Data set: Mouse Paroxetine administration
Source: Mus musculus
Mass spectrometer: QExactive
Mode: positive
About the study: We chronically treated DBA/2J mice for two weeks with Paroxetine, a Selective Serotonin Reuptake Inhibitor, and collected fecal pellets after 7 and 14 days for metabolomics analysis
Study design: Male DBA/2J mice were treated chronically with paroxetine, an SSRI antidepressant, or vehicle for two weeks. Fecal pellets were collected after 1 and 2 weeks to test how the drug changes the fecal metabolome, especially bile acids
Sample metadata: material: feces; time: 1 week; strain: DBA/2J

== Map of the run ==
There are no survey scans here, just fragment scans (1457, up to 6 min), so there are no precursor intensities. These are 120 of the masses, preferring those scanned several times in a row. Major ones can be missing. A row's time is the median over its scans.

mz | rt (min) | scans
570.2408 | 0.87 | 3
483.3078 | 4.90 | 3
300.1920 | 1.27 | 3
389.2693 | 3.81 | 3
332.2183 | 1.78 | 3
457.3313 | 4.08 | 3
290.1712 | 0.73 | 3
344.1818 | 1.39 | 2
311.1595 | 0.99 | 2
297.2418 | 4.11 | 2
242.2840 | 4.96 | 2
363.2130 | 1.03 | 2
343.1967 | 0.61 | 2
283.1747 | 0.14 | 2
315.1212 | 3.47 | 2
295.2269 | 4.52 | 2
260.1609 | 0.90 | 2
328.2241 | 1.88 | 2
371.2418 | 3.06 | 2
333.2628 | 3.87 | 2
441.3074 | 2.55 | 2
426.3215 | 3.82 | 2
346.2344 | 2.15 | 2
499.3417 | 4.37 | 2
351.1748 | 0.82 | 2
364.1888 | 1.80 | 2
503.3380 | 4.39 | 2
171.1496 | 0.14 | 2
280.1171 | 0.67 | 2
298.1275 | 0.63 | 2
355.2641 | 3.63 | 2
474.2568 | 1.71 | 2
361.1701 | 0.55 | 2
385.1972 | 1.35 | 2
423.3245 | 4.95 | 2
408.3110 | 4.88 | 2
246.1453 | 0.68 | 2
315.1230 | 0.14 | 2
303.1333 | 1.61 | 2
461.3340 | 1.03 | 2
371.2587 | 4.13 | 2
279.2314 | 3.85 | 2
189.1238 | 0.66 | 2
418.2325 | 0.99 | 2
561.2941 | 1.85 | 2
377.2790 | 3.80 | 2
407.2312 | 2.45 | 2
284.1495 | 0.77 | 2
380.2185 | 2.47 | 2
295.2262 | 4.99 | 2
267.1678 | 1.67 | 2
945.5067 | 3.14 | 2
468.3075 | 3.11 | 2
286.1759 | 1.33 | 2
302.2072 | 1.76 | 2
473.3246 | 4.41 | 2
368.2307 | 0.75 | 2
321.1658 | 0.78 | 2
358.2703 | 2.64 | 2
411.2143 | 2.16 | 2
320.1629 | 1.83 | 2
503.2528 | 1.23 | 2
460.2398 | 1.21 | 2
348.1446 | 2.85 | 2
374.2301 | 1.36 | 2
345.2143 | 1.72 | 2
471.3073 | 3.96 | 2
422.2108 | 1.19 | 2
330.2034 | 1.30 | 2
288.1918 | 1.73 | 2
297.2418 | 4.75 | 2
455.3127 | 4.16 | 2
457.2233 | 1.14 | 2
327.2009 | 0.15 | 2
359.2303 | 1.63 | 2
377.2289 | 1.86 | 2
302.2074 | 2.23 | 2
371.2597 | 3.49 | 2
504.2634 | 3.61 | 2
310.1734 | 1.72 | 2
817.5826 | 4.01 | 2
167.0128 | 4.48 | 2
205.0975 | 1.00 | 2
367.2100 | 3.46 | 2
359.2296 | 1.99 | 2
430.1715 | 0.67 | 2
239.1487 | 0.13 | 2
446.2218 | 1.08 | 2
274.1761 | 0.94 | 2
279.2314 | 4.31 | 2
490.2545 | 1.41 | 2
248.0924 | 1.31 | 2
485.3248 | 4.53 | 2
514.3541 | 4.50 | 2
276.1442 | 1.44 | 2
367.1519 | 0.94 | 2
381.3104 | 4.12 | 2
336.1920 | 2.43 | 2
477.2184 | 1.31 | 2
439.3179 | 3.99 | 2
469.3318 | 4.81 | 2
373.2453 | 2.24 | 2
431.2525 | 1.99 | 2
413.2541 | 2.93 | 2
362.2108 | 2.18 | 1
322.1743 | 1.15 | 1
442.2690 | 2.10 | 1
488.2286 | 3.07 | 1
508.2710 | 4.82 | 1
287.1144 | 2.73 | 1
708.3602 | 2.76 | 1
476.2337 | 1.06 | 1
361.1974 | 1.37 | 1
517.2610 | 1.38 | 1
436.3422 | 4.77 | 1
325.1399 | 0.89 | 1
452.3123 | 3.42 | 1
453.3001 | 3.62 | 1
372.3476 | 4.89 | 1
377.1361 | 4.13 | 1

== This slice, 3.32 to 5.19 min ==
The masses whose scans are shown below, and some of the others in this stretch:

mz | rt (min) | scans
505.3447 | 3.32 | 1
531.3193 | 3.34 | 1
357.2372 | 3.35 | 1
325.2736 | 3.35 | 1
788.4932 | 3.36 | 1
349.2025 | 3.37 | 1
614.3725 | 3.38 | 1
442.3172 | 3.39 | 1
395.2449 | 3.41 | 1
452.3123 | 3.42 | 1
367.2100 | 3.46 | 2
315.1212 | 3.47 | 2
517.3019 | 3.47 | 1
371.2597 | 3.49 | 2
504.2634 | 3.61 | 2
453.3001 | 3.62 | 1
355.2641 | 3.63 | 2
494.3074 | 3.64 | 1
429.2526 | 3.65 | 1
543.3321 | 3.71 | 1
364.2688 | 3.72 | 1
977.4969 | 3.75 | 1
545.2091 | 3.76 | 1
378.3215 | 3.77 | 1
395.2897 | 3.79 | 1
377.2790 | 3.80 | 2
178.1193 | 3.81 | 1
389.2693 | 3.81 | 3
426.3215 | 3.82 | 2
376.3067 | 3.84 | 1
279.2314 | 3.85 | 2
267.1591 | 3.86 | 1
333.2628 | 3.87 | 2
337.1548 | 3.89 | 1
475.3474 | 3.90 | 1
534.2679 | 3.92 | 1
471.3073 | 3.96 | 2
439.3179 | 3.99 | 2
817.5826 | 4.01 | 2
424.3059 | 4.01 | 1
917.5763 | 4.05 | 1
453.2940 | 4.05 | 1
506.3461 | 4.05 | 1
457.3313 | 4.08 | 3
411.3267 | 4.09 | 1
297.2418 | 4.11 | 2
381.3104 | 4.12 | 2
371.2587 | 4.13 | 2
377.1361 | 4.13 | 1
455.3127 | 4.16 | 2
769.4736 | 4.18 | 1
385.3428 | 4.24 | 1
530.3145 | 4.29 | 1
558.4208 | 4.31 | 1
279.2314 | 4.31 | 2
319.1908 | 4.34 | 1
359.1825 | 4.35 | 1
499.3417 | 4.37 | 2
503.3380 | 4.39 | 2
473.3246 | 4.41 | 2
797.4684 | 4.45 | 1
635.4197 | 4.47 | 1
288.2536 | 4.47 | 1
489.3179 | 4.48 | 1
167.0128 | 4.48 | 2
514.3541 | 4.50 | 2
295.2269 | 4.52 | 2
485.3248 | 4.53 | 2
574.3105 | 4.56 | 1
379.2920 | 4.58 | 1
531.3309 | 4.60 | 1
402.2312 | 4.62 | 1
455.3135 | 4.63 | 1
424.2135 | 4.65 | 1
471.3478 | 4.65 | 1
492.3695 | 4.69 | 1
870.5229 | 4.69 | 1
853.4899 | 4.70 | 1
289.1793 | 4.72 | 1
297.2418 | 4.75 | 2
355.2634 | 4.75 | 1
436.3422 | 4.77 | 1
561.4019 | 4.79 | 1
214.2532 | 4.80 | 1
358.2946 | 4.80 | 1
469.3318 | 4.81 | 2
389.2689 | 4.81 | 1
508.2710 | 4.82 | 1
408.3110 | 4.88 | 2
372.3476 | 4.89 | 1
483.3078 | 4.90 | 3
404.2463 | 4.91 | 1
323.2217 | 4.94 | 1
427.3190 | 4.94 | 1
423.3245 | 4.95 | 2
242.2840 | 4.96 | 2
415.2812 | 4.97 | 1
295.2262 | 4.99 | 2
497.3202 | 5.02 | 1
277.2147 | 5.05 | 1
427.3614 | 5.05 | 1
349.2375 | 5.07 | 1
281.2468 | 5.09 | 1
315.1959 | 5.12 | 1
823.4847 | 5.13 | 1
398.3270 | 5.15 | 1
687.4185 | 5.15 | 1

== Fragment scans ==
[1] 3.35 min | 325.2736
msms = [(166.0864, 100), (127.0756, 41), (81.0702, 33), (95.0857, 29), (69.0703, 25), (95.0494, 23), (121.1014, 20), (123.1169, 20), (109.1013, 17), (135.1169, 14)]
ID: Low-mass fragments fit 135.1169 C10H15+, 123.1169 C9H15+, 121.1014 C9H13+, 109.1013 C8H13+, 95.0857 C7H11+, 81.0702 C6H9+, 69.0703 C5H9+.

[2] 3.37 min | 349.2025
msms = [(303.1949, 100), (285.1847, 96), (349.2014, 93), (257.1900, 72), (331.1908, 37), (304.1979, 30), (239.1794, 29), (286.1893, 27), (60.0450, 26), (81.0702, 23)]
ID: Mass differences fit H2O to 331.1908. Low-mass fragments fit 81.0702 C6H9+, 60.0450 C2H6NO+.

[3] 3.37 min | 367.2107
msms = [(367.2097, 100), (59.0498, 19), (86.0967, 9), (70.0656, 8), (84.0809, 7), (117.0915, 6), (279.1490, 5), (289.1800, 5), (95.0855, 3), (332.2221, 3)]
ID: Low-mass fragments fit 117.0915 C6H13O2+, 95.0855 C7H11+, 86.0967 C5H12N+, 84.0809 C5H10N+, 70.0656 C4H8N+, 59.0498 C3H7O+. Often a marker: 86.0967 (leucine or isoleucine immonium), 84.0809 (lysine or pipecolate immonium), 70.0656 (proline immonium); isomers are possible.

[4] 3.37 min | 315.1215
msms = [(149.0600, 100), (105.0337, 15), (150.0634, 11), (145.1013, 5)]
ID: [M+H]+ of C18H18O5; best candidate, uncertain: Diethylene glycol dibenzoate, O=C(OCCOCCOC(=O)c1ccccc1)c1ccccc1.
Peak formulas, by exact mass: m/z 105.0337 C7H5O+; m/z 145.1013 C11H13+; m/z 149.0600 C9H9O2+
Structure candidates for C18H18O5 [M+H]+, most likely first: Diethylene glycol dibenzoate, O=C(OCCOCCOC(=O)c1ccccc1)c1ccccc1 (0.52); none of these (0.48)

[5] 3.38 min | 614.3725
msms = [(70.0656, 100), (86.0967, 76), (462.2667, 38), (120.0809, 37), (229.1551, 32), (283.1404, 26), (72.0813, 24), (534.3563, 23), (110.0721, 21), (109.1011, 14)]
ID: Low-mass fragments fit 109.1011 C8H13+, 86.0967 C5H12N+, 72.0813 C4H10N+, 70.0656 C4H8N+. Often a marker: 86.0967 (leucine or isoleucine immonium), 70.0656 (proline immonium); isomers are possible.

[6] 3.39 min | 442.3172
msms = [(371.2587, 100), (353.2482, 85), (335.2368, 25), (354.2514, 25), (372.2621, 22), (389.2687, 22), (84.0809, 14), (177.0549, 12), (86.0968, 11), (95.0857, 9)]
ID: [M+NH4]+ of C24H40O6; best candidate, uncertain: CC(CCC(=O)O)C1CCC2C3C(O)C(O)C4CC(O)CCC4(C)C3CC(O)C12C. Class: Steroids and steroid derivatives.
Peak formulas, by exact mass: m/z 95.0857 C7H11+; m/z 177.0549 C10H9O3+; m/z 353.2482 C24H33O2+; m/z 371.2587 C24H35O3+; m/z 389.2687 C24H37O4+ (loss of 2 H2O + NH3)
Structure candidates for C24H40O6 [M+NH4]+, most likely first: CC(CCC(=O)O)C1CCC2C3C(O)C(O)C4CC(O)CCC4(C)C3CC(O)C12C (0.64); CC(CCC(=O)O)C1CCC2C3C(O)CC4(O)CC(O)CCC4(C)C3CC(O)C12C (0.04); 2b-Hydroxycholate, CC(CCC(=O)O)C1CCC2C3C(O)CC4CC(O)C(O)CC4(C)C3CC(O)C12C (0.03); none of these (0.29)

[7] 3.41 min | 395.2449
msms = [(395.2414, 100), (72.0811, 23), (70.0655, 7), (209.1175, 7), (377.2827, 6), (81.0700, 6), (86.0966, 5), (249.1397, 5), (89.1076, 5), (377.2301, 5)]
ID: Low-mass fragments fit 89.1076 C4H13N2+, 86.0966 C5H12N+, 81.0700 C6H9+, 72.0811 C4H10N+, 70.0655 C4H8N+. Often a marker: 86.0966 (leucine or isoleucine immonium), 70.0655 (proline immonium); isomers are possible.

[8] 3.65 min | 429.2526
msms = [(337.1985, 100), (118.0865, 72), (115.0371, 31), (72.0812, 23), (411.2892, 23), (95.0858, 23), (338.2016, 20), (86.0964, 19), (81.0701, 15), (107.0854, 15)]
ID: Low-mass fragments fit 118.0865 C5H12NO2+, 107.0854 C8H11+, 95.0858 C7H11+, 86.0964 C5H12N+, 81.0701 C6H9+, 72.0812 C4H10N+. Often a marker: 86.0964 (leucine or isoleucine immonium); isomers are possible.

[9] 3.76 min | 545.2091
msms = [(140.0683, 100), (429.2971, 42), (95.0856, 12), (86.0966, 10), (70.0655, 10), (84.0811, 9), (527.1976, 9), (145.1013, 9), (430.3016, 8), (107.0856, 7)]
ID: Low-mass fragments fit 145.1013 C11H13+, 107.0856 C8H11+, 95.0856 C7H11+, 86.0966 C5H12N+, 84.0811 C5H10N+, 70.0655 C4H8N+.

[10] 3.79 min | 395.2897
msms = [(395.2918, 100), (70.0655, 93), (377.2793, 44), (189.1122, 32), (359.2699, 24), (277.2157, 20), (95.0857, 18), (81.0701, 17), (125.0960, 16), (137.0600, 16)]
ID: Composition C22H39N2O4+; not identified further.
Peak formulas, by exact mass: m/z 70.0655 C4H8N+; m/z 81.0701 C6H9+; m/z 95.0857 C7H11+; m/z 125.0960 C8H13O+; m/z 137.0600 C8H9O2+; m/z 189.1122 C9H17O4+; m/z 277.2157 C18H29O2+; m/z 359.2699 C22H35N2O2+ (loss of 2 H2O); m/z 377.2793 C22H37N2O3+ (loss of H2O); m/z 395.2918 C22H39N2O4+ (precursor)

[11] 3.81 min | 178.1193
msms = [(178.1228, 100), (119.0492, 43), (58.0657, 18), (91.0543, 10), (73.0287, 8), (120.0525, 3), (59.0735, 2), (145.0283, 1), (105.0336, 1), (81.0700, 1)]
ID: Low-mass fragments fit 73.0287 C3H5O2+, 58.0657 C3H8N+.

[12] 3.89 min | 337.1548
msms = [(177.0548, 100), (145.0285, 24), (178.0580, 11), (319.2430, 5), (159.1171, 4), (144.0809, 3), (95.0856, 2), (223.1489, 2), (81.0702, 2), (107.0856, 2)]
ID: [M+H]+ of C20H20N2O3; best candidate, uncertain: COc1cc(C=CC(=O)NCCc2c[nH]c3ccccc23)ccc1O.
Peak formulas, by exact mass: m/z 145.0285 C9H5O2+; m/z 177.0548 C10H9O3+
Structure candidates for C20H20N2O3 [M+H]+, most likely first: COc1cc(C=CC(=O)NCCc2c[nH]c3ccccc23)ccc1O (0.57); none of these (0.43)

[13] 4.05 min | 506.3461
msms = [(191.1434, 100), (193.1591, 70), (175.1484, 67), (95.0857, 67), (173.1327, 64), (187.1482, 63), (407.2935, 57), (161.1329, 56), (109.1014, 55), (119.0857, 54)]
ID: C29H48NO6+; most likely C29H44O6 as [M+NH4]+. No structure assigned.
Peak formulas, by exact mass: m/z 95.0857 C7H11+; m/z 109.1014 C8H13+; m/z 119.0857 C9H11+; m/z 161.1329 C12H17+; m/z 173.1327 C13H17+; m/z 175.1484 C13H19+; m/z 187.1482 C14H19+; m/z 191.1434 C13H19O+; m/z 193.1591 C13H21O+; m/z 407.2935 C28H39O2+
Structure candidates for C29H44O6 [M+NH4]+, most likely first: CC1(C)CCC2(C(=O)O)CCC3=C(CCC4C3(C)CCC3C4(C)CC(O)C(O)C3(C)C(=O)O)C2C1 (0.24); CC1(C)CC2C3=CCC4C(C)(CC(=O)O)C(C(C)(C)C(=O)O)CCC4(C)C3(C)CCC2(C(=O)O)C1 (0.04); none of these (0.72)

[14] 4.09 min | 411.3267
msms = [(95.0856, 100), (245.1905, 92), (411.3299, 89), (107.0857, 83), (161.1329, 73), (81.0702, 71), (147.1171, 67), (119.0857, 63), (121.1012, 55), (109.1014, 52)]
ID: Low-mass fragments fit 161.1329 C12H17+, 147.1171 C11H15+, 121.1012 C9H13+, 119.0857 C9H11+, 109.1014 C8H13+, 107.0857 C8H11+, 95.0856 C7H11+, 81.0702 C6H9+.

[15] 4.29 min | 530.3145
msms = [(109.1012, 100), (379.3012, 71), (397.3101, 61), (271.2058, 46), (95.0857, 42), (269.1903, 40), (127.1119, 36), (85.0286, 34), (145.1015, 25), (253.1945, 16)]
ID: Low-mass fragments fit 145.1015 C11H13+, 109.1012 C8H13+, 95.0857 C7H11+, 85.0286 C4H5O2+. Ranked ion formulas (unconfirmed): C30H44NO7+, score 0.17.

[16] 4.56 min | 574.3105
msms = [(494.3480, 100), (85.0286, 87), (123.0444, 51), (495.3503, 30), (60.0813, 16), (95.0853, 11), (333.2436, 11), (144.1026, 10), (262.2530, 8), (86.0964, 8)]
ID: Low-mass fragments fit 144.1026 C7H14NO2+, 95.0853 C7H11+, 86.0964 C5H12N+, 85.0286 C4H5O2+, 60.0813 C3H10N+. Often a marker: 85.0286 (the acylcarnitine marker); isomers are possible.

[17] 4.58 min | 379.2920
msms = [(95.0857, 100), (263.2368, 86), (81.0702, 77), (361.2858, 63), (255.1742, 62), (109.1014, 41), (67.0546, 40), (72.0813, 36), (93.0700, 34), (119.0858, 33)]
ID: Low-mass fragments fit 119.0858 C9H11+, 109.1014 C8H13+, 95.0857 C7H11+, 93.0700 C7H9+, 81.0702 C6H9+, 72.0813 C4H10N+, 67.0546 C5H7+.

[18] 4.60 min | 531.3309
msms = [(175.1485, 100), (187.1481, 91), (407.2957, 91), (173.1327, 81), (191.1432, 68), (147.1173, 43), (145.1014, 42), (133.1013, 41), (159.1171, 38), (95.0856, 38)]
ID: Composition C29H48NaO7+; not identified further. Another ion of the same compound would help confirm this.
Peak formulas, by exact mass: m/z 95.0856 C7H11+; m/z 133.1013 C10H13+; m/z 145.1014 C11H13+; m/z 147.1173 C11H15+; m/z 159.1171 C12H15+; m/z 173.1327 C13H17+; m/z 175.1485 C13H19+; m/z 187.1481 C14H19+; m/z 191.1432 C13H19O+; m/z 407.2957 C28H39O2+

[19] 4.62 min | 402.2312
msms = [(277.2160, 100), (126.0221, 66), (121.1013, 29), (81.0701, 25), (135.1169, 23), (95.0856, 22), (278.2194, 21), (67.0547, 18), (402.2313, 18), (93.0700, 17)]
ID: Tentatively the lipid FA 18:3;O amide of taurine (C20H35NO5S, [M+H]+).
Peak formulas, by exact mass: m/z 67.0547 C5H7+; m/z 81.0701 C6H9+; m/z 93.0700 C7H9+; m/z 95.0856 C7H11+; m/z 121.1013 C9H13+; m/z 126.0221 C2H8NO3S+; m/z 135.1169 C10H15+; m/z 277.2160 C18H29O2+; m/z 402.2313 C20H36NO5S+ (precursor)

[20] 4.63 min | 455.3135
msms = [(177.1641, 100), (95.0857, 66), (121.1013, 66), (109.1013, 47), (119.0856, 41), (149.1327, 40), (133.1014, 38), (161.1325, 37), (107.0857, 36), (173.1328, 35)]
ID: Level 3: related to the [M+H-H2O]+ ion of enoxolone, CC1(C(=O)O)CCC2(C)CCC3(C)C(=CC(=O)C4C5(C)CCC(O)C(C)(C)C5CCC43C)C2C1, with +O -CH2 (+1.9793 Da). Ion formula C29H43O4+. Treat the relationship as a lead only.
Peak formulas, by exact mass: m/z 95.0857 C7H11+; m/z 107.0857 C8H11+; m/z 109.1013 C8H13+; m/z 119.0856 C9H11+; m/z 121.1013 C9H13+; m/z 133.1014 C10H13+; m/z 149.1327 C11H17+; m/z 161.1325 C12H17+; m/z 173.1328 C13H17+

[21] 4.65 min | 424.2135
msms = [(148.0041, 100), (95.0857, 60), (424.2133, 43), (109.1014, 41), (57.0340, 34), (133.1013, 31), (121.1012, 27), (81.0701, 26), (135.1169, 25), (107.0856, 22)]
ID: Elutes with scan 19, and together they fit one molecule, C20H35NO5S, as [M+H]+ there and [M+Na]+ here. So this ion is probably C20H35NNaO5S+.
Peak formulas, by exact mass: m/z 57.0340 C3H5O+; m/z 81.0701 C6H9+; m/z 95.0857 C7H11+; m/z 107.0856 C8H11+; m/z 109.1014 C8H13+; m/z 121.1012 C9H13+; m/z 133.1013 C10H13+; m/z 135.1169 C10H15+; m/z 424.2133 C20H35NNaO5S+ (precursor)

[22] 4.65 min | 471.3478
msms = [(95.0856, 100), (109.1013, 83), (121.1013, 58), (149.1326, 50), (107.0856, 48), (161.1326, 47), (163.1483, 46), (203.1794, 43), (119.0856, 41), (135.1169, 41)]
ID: Composition C30H47O4+; not identified further.
Peak formulas, by exact mass: m/z 95.0856 C7H11+; m/z 107.0856 C8H11+; m/z 109.1013 C8H13+; m/z 119.0856 C9H11+; m/z 121.1013 C9H13+; m/z 135.1169 C10H15+; m/z 149.1326 C11H17+; m/z 161.1326 C12H17+; m/z 163.1483 C12H19+; m/z 203.1794 C15H23+

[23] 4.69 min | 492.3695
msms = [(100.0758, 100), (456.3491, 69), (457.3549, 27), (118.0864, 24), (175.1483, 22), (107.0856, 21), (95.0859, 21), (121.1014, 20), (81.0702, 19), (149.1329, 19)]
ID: [M+H]+ of C29H49NO5; a weak lead is Val-DCA, CC(C)C(NC(=O)CCC(C)C1CCC2C3CCC4CC(O)CCC4(C)C3CC(O)C12C)C(=O)O or something close to it. Class: Steroids and steroid derivatives.
Peak formulas, by exact mass: m/z 81.0702 C6H9+; m/z 95.0859 C7H11+; m/z 100.0758 C5H10NO+; m/z 107.0856 C8H11+; m/z 118.0864 C5H12NO2+; m/z 121.1014 C9H13+; m/z 149.1329 C11H17+; m/z 175.1483 C13H19+; m/z 456.3491 C29H46NO3+ (loss of 2 H2O)

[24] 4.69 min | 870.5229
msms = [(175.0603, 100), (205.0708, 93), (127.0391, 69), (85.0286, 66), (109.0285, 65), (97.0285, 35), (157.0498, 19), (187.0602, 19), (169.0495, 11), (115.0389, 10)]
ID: C45H76NO15+; most likely C45H72O15 as [M+NH4]+. No structure assigned.
Peak formulas, by exact mass: m/z 85.0286 C4H5O2+; m/z 97.0285 C5H5O2+; m/z 109.0285 C6H5O2+; m/z 115.0389 C5H7O3+; m/z 127.0391 C6H7O3+; m/z 157.0498 C7H9O4+; m/z 169.0495 C8H9O4+; m/z 175.0603 C7H11O5+; m/z 187.0602 C8H11O5+; m/z 205.0708 C8H13O6+

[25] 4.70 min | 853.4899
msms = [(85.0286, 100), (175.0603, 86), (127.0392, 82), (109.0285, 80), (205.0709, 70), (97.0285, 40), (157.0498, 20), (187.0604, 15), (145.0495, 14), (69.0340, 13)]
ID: Elutes with scan 24, and together they fit one molecule, C45H72O15, as [M+NH4]+ there and [M+H]+ here. So this ion is probably C45H73O15+.
Peak formulas, by exact mass: m/z 69.0340 C4H5O+; m/z 85.0286 C4H5O2+; m/z 97.0285 C5H5O2+; m/z 109.0285 C6H5O2+; m/z 127.0392 C6H7O3+; m/z 145.0495 C6H9O4+; m/z 157.0498 C7H9O4+; m/z 175.0603 C7H11O5+; m/z 187.0604 C8H11O5+; m/z 205.0709 C8H13O6+

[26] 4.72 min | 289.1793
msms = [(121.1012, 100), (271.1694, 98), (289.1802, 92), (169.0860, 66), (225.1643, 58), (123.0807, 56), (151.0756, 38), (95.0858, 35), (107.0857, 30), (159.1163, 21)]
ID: Composition C18H25O3+; not identified further.
Peak formulas, by exact mass: m/z 95.0858 C7H11+; m/z 107.0857 C8H11+; m/z 121.1012 C9H13+; m/z 123.0807 C8H11O+; m/z 151.0756 C9H11O2+; m/z 159.1163 C12H15+; m/z 169.0860 C9H13O3+; m/z 225.1643 C17H21+ (loss of CH2O2 + H2O); m/z 271.1694 C18H23O2+ (loss of H2O); m/z 289.1802 C18H25O3+ (precursor)

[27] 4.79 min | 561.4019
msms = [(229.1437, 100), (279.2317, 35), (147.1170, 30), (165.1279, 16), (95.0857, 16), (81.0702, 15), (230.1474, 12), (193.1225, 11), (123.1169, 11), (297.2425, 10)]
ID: Composition C30H57O9+; not identified further.
Peak formulas, by exact mass: m/z 81.0702 C6H9+; m/z 95.0857 C7H11+; m/z 123.1169 C9H15+; m/z 147.1170 C11H15+; m/z 165.1279 C11H17O+; m/z 193.1225 C12H17O2+; m/z 229.1437 C12H21O4+; m/z 279.2317 C18H31O2+; m/z 297.2425 C18H33O3+

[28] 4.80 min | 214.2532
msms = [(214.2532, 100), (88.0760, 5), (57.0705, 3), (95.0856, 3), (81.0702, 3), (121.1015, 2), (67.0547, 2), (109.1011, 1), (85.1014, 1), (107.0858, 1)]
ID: C14H32N+; most likely C14H31N as [M+H]+. No structure assigned.

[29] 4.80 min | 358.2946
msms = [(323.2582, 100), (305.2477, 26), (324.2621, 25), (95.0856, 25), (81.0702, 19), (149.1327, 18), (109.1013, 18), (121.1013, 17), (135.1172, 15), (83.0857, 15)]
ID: C20H40NO4+; most likely C20H36O4 as [M+NH4]+. No structure assigned.
Peak formulas, by exact mass: m/z 81.0702 C6H9+; m/z 83.0857 C6H11+; m/z 95.0856 C7H11+; m/z 109.1013 C8H13+; m/z 121.1013 C9H13+; m/z 135.1172 C10H15+; m/z 149.1327 C11H17+; m/z 305.2477 C20H33O2+ (loss of 2 H2O + NH3); m/z 323.2582 C20H35O3+ (loss of H2O + NH3)

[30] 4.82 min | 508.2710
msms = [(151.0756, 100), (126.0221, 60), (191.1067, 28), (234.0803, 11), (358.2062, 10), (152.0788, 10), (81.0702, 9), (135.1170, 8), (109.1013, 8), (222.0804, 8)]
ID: C27H42NO6S+; most likely C27H41NO6S as [M+H]+. No structure assigned. Class: Prenol lipids.
Peak formulas, by exact mass: m/z 81.0702 C6H9+; m/z 109.1013 C8H13+; m/z 126.0221 C2H8NO3S+; m/z 135.1170 C10H15+; m/z 151.0756 C9H11O2+; m/z 191.1067 C12H15O2+; m/z 222.0804 C8H16NO4S+; m/z 234.0803 C9H16NO4S+; m/z 358.2062 C18H32NO4S+
Structure candidates for C27H41NO6S [M+H]+, most likely first: CC(=CCCC1(C)CCc2cc(O)c(C)c(C)c2O1)CCC=C(C)CCC(=O)NCCS(=O)(=O)O (in silico) (0.21); none of these (0.79)

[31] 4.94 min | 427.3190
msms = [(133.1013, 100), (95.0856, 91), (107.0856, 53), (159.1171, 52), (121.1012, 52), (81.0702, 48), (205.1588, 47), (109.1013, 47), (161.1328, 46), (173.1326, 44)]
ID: Level 3: related to the [M+H-H2O]+ ion of Asiatic Acid, CC1CCC2(C(=O)O)CCC3(C)C(=CCC4C5(C)CC(O)C(O)C(C)(CO)C5CCC43C)C2C1C, with -C2H4O (-44.0262 Da). That gives C28H43O3+. Treat the relationship as a lead only.
Peak formulas, by exact mass: m/z 81.0702 C6H9+; m/z 95.0856 C7H11+; m/z 107.0856 C8H11+; m/z 109.1013 C8H13+; m/z 121.1012 C9H13+; m/z 133.1013 C10H13+; m/z 159.1171 C12H15+; m/z 161.1328 C12H17+; m/z 173.1326 C13H17+; m/z 205.1588 C14H21O+

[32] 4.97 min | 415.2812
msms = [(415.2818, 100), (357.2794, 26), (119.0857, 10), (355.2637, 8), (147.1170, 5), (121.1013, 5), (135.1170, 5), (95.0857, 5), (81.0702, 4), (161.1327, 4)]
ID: Composition C24H40NaO4+; not identified further.
Peak formulas, by exact mass: m/z 81.0702 C6H9+; m/z 95.0857 C7H11+; m/z 119.0857 C9H11+; m/z 121.1013 C9H13+; m/z 135.1170 C10H15+; m/z 147.1170 C11H15+; m/z 161.1327 C12H17+; m/z 355.2637 C24H35O2+; m/z 357.2794 C24H37O2+; m/z 415.2818 C24H40NaO4+ (precursor)

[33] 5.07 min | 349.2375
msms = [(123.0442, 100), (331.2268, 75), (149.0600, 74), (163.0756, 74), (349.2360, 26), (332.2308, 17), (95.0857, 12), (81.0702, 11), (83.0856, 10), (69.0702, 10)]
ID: Composition C21H33O4+; not identified further.
Peak formulas, by exact mass: m/z 69.0702 C5H9+; m/z 81.0702 C6H9+; m/z 83.0856 C6H11+; m/z 95.0857 C7H11+; m/z 123.0442 C7H7O2+; m/z 149.0600 C9H9O2+; m/z 163.0756 C10H11O2+; m/z 331.2268 C21H31O3+ (loss of H2O); m/z 349.2360 C21H33O4+ (precursor)

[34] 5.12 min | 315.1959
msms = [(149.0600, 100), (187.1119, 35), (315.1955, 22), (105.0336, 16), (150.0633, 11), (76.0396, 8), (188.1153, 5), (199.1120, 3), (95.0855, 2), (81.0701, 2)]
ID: Composition C20H27O3+; not identified further. Possibly formed in the source.
Peak formulas, by exact mass: m/z 105.0336 C7H5O+; m/z 149.0600 C9H9O2+; m/z 187.1119 C13H15O+; m/z 315.1955 C20H27O3+ (precursor)

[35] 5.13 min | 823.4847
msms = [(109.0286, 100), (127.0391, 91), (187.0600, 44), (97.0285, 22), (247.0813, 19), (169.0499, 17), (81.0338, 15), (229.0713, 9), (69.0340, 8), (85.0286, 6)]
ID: Composition C44H71O14+; not identified further.
Peak formulas, by exact mass: m/z 69.0340 C4H5O+; m/z 81.0338 C5H5O+; m/z 85.0286 C4H5O2+; m/z 97.0285 C5H5O2+; m/z 109.0286 C6H5O2+; m/z 127.0391 C6H7O3+; m/z 169.0499 C8H9O4+; m/z 187.0600 C8H11O5+; m/z 229.0713 C10H13O6+; m/z 247.0813 C10H15O7+

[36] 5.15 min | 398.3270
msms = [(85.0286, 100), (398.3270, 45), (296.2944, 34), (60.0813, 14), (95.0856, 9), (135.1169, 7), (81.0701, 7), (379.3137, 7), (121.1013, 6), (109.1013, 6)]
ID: [M+H]+ of CAR 16:1, C23H43NO4 (rule-based lipid annotation).
Peak formulas, by exact mass: m/z 60.0813 C3H10N+; m/z 81.0701 C6H9+; m/z 85.0286 C4H5O2+; m/z 95.0856 C7H11+; m/z 109.1013 C8H13+; m/z 121.1013 C9H13+; m/z 135.1169 C10H15+; m/z 296.2944 C19H38NO+; m/z 398.3270 C23H44NO4+ (precursor)

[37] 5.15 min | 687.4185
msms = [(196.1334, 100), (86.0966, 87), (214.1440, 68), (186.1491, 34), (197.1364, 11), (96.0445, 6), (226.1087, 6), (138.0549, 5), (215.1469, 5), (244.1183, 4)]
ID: C33H59N4O11+; most likely C33H55N3O11 as [M+NH4]+. No structure assigned.
Peak formulas, by exact mass: m/z 86.0966 C5H12N+; m/z 96.0445 C5H6NO+; m/z 138.0549 C7H8NO2+; m/z 186.1491 C10H20NO2+; m/z 196.1334 C11H18NO2+; m/z 214.1440 C11H20NO3+; m/z 226.1087 C11H16NO4+; m/z 244.1183 C11H18NO5+
Structure candidates for C33H55N3O11 [M+NH4]+, most likely first: CC(C)C1OC(=O)C(C(C)C)N(C)C(=O)C(C(C)C)OC(=O)C(C(C)C(=O)O)N(C)C(=O)C(C(C)C)OC(=O)C(C(C)C)N(C)C1=O (in silico) (0.20); CC(C)C1OC(=O)C(C(C)C)N(C)C(=O)C(C(C)C)OC(=O)C(C(C)C)N(C)C(=O)C(C(C)C(=O)O)OC(=O)C(C(C)C)N(C)C1=O (in silico) (0.03); none of these (0.77)

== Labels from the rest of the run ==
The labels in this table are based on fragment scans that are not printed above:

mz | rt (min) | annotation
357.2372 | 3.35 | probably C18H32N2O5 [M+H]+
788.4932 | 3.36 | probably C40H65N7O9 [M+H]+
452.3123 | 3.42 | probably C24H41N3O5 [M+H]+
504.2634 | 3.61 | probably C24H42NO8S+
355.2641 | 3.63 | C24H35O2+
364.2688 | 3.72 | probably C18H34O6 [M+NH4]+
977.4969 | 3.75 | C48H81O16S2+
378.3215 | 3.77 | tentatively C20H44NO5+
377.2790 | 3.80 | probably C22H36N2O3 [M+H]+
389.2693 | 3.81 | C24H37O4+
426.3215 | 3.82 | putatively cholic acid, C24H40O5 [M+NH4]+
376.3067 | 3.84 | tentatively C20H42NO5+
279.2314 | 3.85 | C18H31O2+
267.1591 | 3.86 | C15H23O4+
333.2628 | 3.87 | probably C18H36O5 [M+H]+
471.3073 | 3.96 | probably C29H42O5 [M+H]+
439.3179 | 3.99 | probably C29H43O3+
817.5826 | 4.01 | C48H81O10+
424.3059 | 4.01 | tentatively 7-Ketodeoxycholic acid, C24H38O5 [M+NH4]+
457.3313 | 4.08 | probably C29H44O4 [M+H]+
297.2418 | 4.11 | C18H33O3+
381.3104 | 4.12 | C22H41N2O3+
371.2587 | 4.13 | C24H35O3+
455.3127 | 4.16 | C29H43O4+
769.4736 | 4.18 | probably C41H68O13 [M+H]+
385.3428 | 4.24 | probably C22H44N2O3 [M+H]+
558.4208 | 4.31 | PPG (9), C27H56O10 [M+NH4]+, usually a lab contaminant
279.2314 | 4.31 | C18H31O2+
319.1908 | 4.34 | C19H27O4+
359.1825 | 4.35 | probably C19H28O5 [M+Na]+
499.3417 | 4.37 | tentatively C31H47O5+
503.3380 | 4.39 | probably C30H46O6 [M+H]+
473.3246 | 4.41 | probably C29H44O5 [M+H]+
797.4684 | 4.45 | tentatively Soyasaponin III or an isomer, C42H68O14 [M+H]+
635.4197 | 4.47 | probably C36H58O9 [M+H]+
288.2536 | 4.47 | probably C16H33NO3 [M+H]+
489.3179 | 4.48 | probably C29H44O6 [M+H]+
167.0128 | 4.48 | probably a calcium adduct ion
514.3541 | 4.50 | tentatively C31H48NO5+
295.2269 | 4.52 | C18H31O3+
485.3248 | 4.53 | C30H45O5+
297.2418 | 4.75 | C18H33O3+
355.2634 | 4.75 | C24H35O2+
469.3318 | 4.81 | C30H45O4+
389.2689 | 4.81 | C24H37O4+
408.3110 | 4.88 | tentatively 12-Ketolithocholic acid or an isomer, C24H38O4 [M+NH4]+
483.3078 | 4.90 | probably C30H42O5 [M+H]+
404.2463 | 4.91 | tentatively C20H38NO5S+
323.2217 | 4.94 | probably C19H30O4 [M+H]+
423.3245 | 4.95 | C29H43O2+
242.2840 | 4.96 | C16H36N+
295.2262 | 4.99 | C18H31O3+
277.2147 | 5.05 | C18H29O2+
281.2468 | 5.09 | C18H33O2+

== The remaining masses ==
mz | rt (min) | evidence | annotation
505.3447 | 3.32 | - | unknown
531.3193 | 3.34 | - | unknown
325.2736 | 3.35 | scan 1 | unknown
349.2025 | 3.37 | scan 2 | unknown
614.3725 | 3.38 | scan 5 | unknown
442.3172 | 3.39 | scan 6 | tentatively CC(CCC(=O)O)C1CCC2C3C(O)C(O)C4CC(O)CCC4(C)C3CC(O)C12C, C24H40O6 [M+NH4]+
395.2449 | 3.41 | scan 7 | unknown
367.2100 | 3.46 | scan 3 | unknown
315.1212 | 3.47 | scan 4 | tentatively Diethylene glycol dibenzoate, C18H18O5 [M+H]+, usually a lab contaminant
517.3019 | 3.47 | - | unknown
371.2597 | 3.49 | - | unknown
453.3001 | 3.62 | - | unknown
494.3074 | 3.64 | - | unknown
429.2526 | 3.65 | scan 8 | unknown
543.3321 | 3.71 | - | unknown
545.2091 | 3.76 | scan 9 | unknown
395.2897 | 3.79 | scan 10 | C22H39N2O4+
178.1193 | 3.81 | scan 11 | unknown
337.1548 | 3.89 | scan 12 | tentatively COc1cc(C=CC(=O)NCCc2c[nH]c3ccccc23)ccc1O, C20H20N2O3 [M+H]+
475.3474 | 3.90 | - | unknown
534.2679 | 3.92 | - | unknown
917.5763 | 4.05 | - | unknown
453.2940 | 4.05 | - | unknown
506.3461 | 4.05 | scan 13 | probably C29H44O6 [M+NH4]+
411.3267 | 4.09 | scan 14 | unknown
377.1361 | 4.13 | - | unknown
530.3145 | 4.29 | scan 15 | unknown
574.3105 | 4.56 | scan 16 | unknown
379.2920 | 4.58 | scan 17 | unknown
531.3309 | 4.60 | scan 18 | probably C29H48NaO7+
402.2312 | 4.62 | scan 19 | tentatively FA 18:3;O amide of taurine, C20H35NO5S [M+H]+
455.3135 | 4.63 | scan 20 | C29H43O4+
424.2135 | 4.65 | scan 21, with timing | probably [M+Na]+ of the molecule that gives 402.2312 (tentatively FA 18:3;O amide of taurine)
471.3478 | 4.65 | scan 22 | C30H47O4+
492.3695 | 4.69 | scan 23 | tentatively Val-DCA or an isomer, C29H49NO5 [M+H]+
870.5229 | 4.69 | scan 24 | probably C45H72O15 [M+NH4]+
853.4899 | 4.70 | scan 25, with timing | probably [M+H]+ of the molecule that gives 870.5229 (C45H72O15)
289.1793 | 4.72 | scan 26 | C18H25O3+
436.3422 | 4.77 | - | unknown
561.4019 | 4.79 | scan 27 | C30H57O9+
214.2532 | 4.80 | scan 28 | probably C14H31N [M+H]+
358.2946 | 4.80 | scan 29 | probably C20H36O4 [M+NH4]+
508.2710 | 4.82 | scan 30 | probably C27H41NO6S [M+H]+
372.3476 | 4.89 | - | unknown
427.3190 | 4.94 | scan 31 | C28H43O3+
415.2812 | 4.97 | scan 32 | C24H40NaO4+
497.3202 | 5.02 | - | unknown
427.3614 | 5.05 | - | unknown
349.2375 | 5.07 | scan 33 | C21H33O4+
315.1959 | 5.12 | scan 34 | C20H27O3+
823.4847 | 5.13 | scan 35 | C44H71O14+
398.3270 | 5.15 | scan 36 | CAR 16:1, C23H43NO4 [M+H]+
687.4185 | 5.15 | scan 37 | probably C33H55N3O11 [M+NH4]+

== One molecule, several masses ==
- At 4.62 min, 2 masses probably come from one molecule, tentatively FA 18:3;O amide of taurine (C20H35NO5S): 402.2312 [M+H]+ and 424.2135 [M+Na]+.
- At 4.69 min, 2 masses probably come from one molecule, C45H72O15: 870.5229 [M+NH4]+ and 853.4899 [M+H]+.